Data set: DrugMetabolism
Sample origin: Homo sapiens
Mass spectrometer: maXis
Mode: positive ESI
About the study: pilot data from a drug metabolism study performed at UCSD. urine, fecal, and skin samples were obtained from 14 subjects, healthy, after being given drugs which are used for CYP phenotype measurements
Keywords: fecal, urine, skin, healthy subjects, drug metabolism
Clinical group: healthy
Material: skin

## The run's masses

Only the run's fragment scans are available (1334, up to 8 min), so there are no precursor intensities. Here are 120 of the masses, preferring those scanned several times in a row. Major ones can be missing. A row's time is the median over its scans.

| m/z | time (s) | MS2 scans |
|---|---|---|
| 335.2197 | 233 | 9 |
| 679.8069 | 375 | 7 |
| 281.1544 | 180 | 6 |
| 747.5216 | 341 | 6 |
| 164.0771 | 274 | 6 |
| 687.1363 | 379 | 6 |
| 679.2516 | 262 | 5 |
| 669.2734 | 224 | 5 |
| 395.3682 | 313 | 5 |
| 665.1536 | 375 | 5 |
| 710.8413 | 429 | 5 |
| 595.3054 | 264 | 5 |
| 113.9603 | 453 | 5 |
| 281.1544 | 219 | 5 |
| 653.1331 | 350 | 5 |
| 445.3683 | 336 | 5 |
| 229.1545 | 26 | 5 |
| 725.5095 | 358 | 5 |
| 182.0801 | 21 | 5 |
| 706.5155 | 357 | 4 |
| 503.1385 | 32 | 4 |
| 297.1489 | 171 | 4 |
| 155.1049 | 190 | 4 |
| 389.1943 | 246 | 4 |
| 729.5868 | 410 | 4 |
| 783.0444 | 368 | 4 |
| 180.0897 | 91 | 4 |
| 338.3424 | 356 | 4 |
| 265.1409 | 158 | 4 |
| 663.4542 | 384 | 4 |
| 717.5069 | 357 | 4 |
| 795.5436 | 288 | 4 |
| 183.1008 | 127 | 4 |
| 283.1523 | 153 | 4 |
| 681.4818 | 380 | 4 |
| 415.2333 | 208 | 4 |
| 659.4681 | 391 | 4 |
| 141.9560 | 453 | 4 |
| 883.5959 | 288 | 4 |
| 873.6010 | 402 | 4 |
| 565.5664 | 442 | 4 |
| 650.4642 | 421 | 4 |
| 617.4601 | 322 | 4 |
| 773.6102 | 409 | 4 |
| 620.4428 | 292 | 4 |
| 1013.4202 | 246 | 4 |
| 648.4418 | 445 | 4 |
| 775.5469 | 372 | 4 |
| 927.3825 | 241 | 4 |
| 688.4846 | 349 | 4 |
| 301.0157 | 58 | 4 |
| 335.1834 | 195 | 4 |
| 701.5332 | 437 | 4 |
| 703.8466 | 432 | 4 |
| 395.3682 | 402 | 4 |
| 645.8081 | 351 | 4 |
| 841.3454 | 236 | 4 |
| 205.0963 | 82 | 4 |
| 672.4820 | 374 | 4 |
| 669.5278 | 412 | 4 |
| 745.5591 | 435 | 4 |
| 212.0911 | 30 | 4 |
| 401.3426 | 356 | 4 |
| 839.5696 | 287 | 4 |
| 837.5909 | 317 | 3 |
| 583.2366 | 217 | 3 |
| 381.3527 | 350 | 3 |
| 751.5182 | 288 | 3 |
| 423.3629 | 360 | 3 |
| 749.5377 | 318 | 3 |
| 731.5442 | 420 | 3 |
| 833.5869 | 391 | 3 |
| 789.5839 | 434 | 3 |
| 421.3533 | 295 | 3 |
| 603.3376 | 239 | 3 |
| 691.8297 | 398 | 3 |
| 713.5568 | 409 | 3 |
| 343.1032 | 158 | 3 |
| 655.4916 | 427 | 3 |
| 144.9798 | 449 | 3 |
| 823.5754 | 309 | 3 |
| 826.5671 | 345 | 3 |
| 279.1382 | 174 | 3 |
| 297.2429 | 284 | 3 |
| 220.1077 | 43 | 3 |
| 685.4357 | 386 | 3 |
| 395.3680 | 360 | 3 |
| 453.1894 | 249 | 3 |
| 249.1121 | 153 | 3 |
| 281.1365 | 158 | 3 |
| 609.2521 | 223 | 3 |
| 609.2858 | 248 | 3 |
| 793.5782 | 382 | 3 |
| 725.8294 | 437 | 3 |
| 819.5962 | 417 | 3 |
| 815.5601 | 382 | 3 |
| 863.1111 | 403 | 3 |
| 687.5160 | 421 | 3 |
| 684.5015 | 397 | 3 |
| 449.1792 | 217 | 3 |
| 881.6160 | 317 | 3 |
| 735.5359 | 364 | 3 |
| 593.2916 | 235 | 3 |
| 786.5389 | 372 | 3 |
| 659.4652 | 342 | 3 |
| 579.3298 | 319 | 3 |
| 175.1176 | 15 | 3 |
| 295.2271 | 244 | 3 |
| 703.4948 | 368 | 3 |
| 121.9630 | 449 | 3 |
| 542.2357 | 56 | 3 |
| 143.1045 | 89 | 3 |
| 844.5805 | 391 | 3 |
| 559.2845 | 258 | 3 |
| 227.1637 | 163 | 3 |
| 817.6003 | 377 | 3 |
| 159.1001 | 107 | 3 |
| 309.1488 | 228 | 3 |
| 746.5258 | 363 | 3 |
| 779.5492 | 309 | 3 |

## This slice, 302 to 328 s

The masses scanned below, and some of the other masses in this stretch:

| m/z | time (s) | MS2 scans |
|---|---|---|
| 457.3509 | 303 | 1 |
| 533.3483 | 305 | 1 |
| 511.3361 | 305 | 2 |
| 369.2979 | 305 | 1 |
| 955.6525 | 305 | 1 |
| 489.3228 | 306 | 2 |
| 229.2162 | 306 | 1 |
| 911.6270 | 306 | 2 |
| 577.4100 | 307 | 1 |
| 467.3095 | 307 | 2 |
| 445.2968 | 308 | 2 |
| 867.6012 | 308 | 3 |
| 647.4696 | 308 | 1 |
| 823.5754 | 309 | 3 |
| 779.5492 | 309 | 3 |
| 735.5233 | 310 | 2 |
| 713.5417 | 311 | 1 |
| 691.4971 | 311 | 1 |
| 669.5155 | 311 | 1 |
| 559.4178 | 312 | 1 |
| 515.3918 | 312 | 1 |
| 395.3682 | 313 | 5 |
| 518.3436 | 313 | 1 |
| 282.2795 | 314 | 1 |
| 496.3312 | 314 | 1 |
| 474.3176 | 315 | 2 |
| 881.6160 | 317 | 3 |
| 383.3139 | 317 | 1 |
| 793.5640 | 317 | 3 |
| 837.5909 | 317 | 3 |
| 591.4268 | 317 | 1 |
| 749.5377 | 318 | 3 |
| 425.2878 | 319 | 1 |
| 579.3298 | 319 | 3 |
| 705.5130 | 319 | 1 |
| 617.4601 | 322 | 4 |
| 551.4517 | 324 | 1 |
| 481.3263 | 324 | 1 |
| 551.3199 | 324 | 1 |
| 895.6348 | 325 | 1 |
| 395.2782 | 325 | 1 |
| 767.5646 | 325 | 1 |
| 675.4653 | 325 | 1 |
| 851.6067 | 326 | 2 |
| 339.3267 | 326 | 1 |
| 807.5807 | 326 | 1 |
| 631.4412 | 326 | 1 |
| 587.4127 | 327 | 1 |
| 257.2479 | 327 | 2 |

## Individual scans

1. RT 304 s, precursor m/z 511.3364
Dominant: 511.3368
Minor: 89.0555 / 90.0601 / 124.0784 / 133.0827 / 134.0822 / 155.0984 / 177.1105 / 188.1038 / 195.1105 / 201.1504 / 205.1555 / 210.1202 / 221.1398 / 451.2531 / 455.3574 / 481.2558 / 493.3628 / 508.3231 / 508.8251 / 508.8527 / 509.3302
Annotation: Ion formula probably C30H48NaO5+. Another ion of the same compound would help confirm this.

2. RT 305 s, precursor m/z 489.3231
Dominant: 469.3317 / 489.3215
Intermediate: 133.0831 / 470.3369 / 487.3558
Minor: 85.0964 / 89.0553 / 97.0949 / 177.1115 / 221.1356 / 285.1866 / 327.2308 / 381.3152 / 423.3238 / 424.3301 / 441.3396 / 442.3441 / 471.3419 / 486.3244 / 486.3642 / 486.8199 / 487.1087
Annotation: Ion formula probably C29H45O6+. The call may need more than this one scan.

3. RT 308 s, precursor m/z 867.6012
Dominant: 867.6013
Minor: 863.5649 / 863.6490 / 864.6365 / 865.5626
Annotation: Ion formula probably C43H88NaO15+. Another ion of the same compound would help confirm this.

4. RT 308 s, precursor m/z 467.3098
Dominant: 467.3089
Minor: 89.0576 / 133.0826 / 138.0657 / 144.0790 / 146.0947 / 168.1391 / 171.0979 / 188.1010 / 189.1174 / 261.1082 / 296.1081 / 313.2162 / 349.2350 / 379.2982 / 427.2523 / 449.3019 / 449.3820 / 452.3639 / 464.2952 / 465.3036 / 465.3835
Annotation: Low-mass fragments fit 168.1391 C10H18NO+, 89.0576 C4H9O2+. Formula: undetermined. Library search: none.

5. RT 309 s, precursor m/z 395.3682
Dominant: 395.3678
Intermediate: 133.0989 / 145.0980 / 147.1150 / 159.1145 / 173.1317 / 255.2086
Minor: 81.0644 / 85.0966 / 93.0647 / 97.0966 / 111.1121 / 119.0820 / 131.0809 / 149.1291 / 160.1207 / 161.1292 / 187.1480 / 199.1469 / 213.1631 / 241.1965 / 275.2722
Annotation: Ion formula probably C29H47+. Confidence 0.88. Class: Steroids and steroid derivatives.
Annotated peaks: m/z 133.0989 C10H13+ | m/z 147.1150 C11H15+ | m/z 159.1145 C12H15+ | m/z 173.1317 C13H17+ | m/z 187.1480 C14H19+ | m/z 199.1469 C15H19+ (C14H28 lost) | m/z 213.1631 C16H21+ (C13H26 lost) | m/z 241.1965 C18H25+ (C11H22 lost) | m/z 255.2086 C19H27+ (C10H20 lost) | m/z 275.2722 C20H35+ (C9H12 lost) | m/z 395.3678 C29H47+ (precursor)
Ranked candidates: Ikshusterol, CCC(CCC(C)C1CCC2C3C(O)C=C4CC(O)CCC4(C)C3CCC12C)C(C)C as [M+H-2H2O]+ 0.19 | Stigmast-4-ene-3,6-diol, CCC(CCC(C)C1CCC2C3CC(O)C4=CC(O)CCC4(C)C3CCC12C)C(C)C as [M+H-2H2O]+ 0.04 | CCC(CCC(C)C1CCC2C3C=CC4=CC=CCC4(C)C3CCC12C)C(C)C as [M+H]+ 0.04 | something else 0.73

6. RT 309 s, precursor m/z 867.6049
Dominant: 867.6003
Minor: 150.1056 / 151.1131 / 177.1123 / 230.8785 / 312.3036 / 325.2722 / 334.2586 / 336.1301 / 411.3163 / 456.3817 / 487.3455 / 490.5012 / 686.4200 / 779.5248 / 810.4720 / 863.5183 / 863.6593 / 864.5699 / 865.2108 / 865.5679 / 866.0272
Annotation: Ion formula probably C43H88NaO15+. Another ion of the same compound would help confirm this.

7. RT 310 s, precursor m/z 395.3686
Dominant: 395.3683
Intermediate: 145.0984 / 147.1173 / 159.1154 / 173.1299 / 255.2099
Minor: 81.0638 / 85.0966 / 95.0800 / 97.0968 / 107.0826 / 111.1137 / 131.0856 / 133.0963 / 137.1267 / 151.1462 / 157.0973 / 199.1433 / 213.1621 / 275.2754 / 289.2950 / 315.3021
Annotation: Ion formula probably C29H47+. This scan alone may not settle the call.

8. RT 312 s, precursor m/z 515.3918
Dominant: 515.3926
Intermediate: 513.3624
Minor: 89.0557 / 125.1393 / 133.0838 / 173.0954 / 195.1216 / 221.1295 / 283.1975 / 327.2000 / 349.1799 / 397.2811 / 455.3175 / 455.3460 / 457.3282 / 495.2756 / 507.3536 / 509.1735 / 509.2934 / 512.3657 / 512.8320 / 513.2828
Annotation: Formula: undetermined. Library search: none.

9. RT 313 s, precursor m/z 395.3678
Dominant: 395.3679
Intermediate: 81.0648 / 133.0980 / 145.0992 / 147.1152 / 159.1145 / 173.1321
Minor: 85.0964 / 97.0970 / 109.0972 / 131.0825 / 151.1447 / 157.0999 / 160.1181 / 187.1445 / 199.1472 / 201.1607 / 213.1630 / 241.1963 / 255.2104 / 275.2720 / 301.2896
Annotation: Ion formula probably C29H47+. Confidence 0.88.
Annotated peaks: m/z 145.0992 C11H13+ | m/z 147.1152 C11H15+ | m/z 157.0999 C12H13+ | m/z 159.1145 C12H15+ | m/z 173.1321 C13H17+ | m/z 199.1472 C15H19+ (C14H28 lost) | m/z 213.1630 C16H21+ (C13H26 lost) | m/z 241.1963 C18H25+ (C11H22 lost) | m/z 255.2104 C19H27+ (C10H20 lost) | m/z 275.2720 C20H35+ (C9H12 lost) | m/z 301.2896 C22H37+ (C7H10 lost) | m/z 395.3679 C29H47+ (precursor)
Ranked candidates: Ikshusterol, CCC(CCC(C)C1CCC2C3C(O)C=C4CC(O)CCC4(C)C3CCC12C)C(C)C as [M+H-2H2O]+ 0.19 | Stigmast-4-ene-3,6-diol, CCC(CCC(C)C1CCC2C3CC(O)C4=CC(O)CCC4(C)C3CCC12C)C(C)C as [M+H-2H2O]+ 0.04 | CCC(CCC(C)C1CCC2C3C=CC4=CC=CCC4(C)C3CCC12C)C(C)C as [M+H]+ 0.04 | something else 0.73

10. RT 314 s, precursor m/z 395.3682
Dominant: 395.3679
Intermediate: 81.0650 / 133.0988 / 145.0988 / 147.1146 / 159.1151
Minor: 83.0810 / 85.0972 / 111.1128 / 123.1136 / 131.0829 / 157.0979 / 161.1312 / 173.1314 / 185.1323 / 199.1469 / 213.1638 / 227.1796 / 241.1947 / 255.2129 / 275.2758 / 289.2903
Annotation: Ion formula probably C29H47+. Confidence 0.88.
Annotated peaks: m/z 145.0988 C11H13+ | m/z 147.1146 C11H15+ | m/z 159.1151 C12H15+ | m/z 161.1312 C12H17+ | m/z 173.1314 C13H17+ | m/z 185.1323 C14H17+ | m/z 199.1469 C15H19+ (C14H28 lost) | m/z 213.1638 C16H21+ (C13H26 lost) | m/z 227.1796 C17H23+ (C12H24 lost) | m/z 241.1947 C18H25+ (C11H22 lost) | m/z 289.2903 C21H37+ (C8H10 lost) | m/z 395.3679 C29H47+ (precursor)
Ranked candidates: Ikshusterol, CCC(CCC(C)C1CCC2C3C(O)C=C4CC(O)CCC4(C)C3CCC12C)C(C)C as [M+H-2H2O]+ 0.19 | Stigmast-4-ene-3,6-diol, CCC(CCC(C)C1CCC2C3CC(O)C4=CC(O)CCC4(C)C3CCC12C)C(C)C as [M+H-2H2O]+ 0.04 | CCC(CCC(C)C1CCC2C3C=CC4=CC=CCC4(C)C3CCC12C)C(C)C as [M+H]+ 0.04 | something else 0.73

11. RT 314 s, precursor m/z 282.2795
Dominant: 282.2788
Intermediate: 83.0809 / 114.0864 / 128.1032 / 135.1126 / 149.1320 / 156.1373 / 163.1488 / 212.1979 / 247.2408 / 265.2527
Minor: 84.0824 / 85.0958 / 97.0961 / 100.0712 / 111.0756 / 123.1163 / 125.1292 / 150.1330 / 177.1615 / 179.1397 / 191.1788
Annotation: Probably FA 18:1 amide, C18H35NO, as [M+H]+.

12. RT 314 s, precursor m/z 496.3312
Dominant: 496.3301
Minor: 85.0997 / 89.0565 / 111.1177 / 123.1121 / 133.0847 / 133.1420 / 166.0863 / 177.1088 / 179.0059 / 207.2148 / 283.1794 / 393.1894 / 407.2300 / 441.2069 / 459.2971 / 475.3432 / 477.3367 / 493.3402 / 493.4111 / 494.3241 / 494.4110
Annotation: Low-mass fragments fit 111.1177 C8H15+, 85.0997 C6H13+. Formula: undetermined. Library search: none.

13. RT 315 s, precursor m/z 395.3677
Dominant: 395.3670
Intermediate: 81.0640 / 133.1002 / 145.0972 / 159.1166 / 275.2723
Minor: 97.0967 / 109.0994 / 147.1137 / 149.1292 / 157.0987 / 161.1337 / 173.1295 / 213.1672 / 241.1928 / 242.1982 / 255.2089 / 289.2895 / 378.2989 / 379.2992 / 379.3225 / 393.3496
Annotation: Ion formula probably C29H47+.

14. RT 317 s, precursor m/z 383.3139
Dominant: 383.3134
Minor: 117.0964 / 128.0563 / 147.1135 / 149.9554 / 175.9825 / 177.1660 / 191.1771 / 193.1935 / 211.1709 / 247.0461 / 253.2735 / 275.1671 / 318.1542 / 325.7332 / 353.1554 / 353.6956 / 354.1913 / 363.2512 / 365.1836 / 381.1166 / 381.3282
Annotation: Ion formula probably C23H43O4+. This scan alone may not settle the call.

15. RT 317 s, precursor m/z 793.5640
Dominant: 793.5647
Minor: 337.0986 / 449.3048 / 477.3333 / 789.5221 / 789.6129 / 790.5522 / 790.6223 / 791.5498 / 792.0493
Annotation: Ion formula probably C40H82NaO13+. Another ion of the same compound would help confirm this.

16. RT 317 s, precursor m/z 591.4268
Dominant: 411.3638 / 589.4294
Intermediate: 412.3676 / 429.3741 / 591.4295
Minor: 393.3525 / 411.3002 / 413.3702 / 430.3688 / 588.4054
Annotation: Ion C35H59O7+, likely [M+H]+ of C35H58O7; structure open.

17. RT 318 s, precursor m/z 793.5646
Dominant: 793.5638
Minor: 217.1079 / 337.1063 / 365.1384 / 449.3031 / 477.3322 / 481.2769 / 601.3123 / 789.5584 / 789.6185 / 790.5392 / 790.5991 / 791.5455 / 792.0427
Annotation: Ion formula probably C40H82NaO13+. Another ion of the same compound would help confirm this.

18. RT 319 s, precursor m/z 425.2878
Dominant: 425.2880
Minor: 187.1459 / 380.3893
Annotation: Ion formula probably C22H42NaO6+. Another ion of the same compound would help confirm this. Confidence 0.60.

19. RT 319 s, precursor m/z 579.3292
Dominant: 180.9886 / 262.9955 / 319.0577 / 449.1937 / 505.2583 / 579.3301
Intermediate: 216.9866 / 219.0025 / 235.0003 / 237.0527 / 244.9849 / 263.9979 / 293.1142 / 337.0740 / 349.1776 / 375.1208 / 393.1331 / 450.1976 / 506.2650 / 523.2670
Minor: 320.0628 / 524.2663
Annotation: Ion formula probably C28H52O10P+. Confidence 0.67.
Annotated peaks: m/z 180.9886 C4H6O6P+ | m/z 216.9866 C7H6O6P+ | m/z 219.0025 C7H8O6P+ | m/z 244.9849 C8H6O7P+ | m/z 349.1776 C16H30O6P+ | m/z 393.1331 C16H26O9P+ (C12H26O lost) | m/z 449.1937 C20H34O9P+ (C8H18O lost) | m/z 505.2583 C24H42O9P+ (C4H10O lost) | m/z 523.2670 C24H44O10P+ (C4H8 lost) | m/z 579.3301 C28H52O10P+ (precursor)

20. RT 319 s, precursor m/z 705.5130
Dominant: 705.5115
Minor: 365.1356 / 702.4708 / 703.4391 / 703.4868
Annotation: Ion formula probably C36H74NaO11+. Another ion of the same compound would help confirm this.

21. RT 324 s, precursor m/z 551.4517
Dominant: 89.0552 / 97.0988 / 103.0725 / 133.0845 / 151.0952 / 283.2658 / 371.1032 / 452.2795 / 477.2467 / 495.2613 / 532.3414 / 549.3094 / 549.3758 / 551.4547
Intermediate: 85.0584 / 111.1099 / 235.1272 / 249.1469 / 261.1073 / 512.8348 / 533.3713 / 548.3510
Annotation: Ion formula probably C30H63O8+. This scan alone may not settle the call.

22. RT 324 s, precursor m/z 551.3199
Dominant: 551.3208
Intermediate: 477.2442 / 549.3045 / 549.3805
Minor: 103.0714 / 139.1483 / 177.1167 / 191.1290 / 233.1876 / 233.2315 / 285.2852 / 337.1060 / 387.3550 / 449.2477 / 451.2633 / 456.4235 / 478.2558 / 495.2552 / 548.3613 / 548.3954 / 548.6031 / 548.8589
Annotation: Neutral losses: C4H8 to 495.2552. Low-mass fragments fit 139.1483 C10H19+. Formula: undetermined. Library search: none.

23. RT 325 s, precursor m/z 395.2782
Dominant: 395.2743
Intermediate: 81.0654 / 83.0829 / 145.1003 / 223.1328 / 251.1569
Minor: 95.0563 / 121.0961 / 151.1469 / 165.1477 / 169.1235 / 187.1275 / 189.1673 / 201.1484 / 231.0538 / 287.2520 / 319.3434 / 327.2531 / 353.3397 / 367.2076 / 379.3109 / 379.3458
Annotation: Ion formula probably C23H39O5+.

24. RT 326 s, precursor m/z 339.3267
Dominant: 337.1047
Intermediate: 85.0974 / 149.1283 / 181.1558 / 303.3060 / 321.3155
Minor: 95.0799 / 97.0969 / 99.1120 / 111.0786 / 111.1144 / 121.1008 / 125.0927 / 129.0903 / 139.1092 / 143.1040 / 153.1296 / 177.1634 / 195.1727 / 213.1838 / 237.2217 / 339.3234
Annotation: Ion formula probably C22H43O2+. Much of the strong signal is not assigned to this ion.

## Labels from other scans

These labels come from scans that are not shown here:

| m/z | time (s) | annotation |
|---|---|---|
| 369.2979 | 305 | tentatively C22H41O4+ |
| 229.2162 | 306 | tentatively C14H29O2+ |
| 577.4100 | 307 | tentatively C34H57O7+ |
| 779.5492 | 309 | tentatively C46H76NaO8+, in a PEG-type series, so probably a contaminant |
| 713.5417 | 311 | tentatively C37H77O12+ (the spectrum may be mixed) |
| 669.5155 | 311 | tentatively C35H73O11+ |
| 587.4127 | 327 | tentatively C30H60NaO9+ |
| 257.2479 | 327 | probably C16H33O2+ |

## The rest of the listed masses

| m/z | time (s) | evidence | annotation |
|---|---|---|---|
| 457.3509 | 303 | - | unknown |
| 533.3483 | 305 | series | likely a PEG-type polymer or detergent, one of a series 44.026 Da apart in neutral mass |
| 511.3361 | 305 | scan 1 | tentatively C30H48NaO5+, in a PEG-type series, so probably a contaminant |
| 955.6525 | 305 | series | likely a PEG-type polymer or detergent, one of a series 44.026 Da apart in neutral mass |
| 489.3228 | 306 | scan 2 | tentatively C29H45O6+, in a PEG-type series, so probably a contaminant |
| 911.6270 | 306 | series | likely a PEG-type polymer or detergent, one of a series 44.026 Da apart in neutral mass |
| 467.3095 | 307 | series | likely a PEG-type polymer or detergent, one of a series 44.026 Da apart in neutral mass |
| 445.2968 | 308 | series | likely a PEG-type polymer or detergent, one of a series 44.026 Da apart in neutral mass |
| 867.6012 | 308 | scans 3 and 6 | tentatively C43H88NaO15+, in a PEG-type series, so probably a contaminant |
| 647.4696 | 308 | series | likely a PEG-type polymer or detergent, one of a series 44.026 Da apart in neutral mass |
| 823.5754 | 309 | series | likely a PEG-type polymer or detergent, one of a series 44.026 Da apart in neutral mass |
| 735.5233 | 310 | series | likely a PEG-type polymer or detergent, one of a series 44.026 Da apart in neutral mass |
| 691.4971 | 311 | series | likely a PEG-type polymer or detergent, one of a series 44.026 Da apart in neutral mass |
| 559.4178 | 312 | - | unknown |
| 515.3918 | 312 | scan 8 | unknown |
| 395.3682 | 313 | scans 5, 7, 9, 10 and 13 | tentatively C29H47+ |
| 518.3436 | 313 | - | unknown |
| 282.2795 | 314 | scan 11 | likely FA 18:1 amide, C18H35NO [M+H]+, usually a lab contaminant |
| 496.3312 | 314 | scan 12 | unknown |
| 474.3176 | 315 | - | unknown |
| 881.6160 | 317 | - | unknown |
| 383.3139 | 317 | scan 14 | tentatively C23H43O4+ |
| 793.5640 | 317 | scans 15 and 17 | tentatively C40H82NaO13+ |
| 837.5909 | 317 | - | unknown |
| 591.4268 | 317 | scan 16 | probably C35H58O7 [M+H]+ |
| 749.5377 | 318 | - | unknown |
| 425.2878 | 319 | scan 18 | tentatively C22H42NaO6+ |
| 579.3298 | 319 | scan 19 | tentatively C28H52O10P+ |
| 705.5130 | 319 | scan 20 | tentatively C36H74NaO11+ |
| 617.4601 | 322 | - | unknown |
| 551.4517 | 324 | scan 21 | tentatively C30H63O8+ |
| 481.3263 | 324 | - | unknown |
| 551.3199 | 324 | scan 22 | unknown |
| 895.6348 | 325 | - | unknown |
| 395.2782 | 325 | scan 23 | tentatively C23H39O5+ |
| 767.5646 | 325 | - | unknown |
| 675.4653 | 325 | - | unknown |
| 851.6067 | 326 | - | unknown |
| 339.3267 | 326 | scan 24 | tentatively C22H43O2+ (the spectrum may be mixed) |
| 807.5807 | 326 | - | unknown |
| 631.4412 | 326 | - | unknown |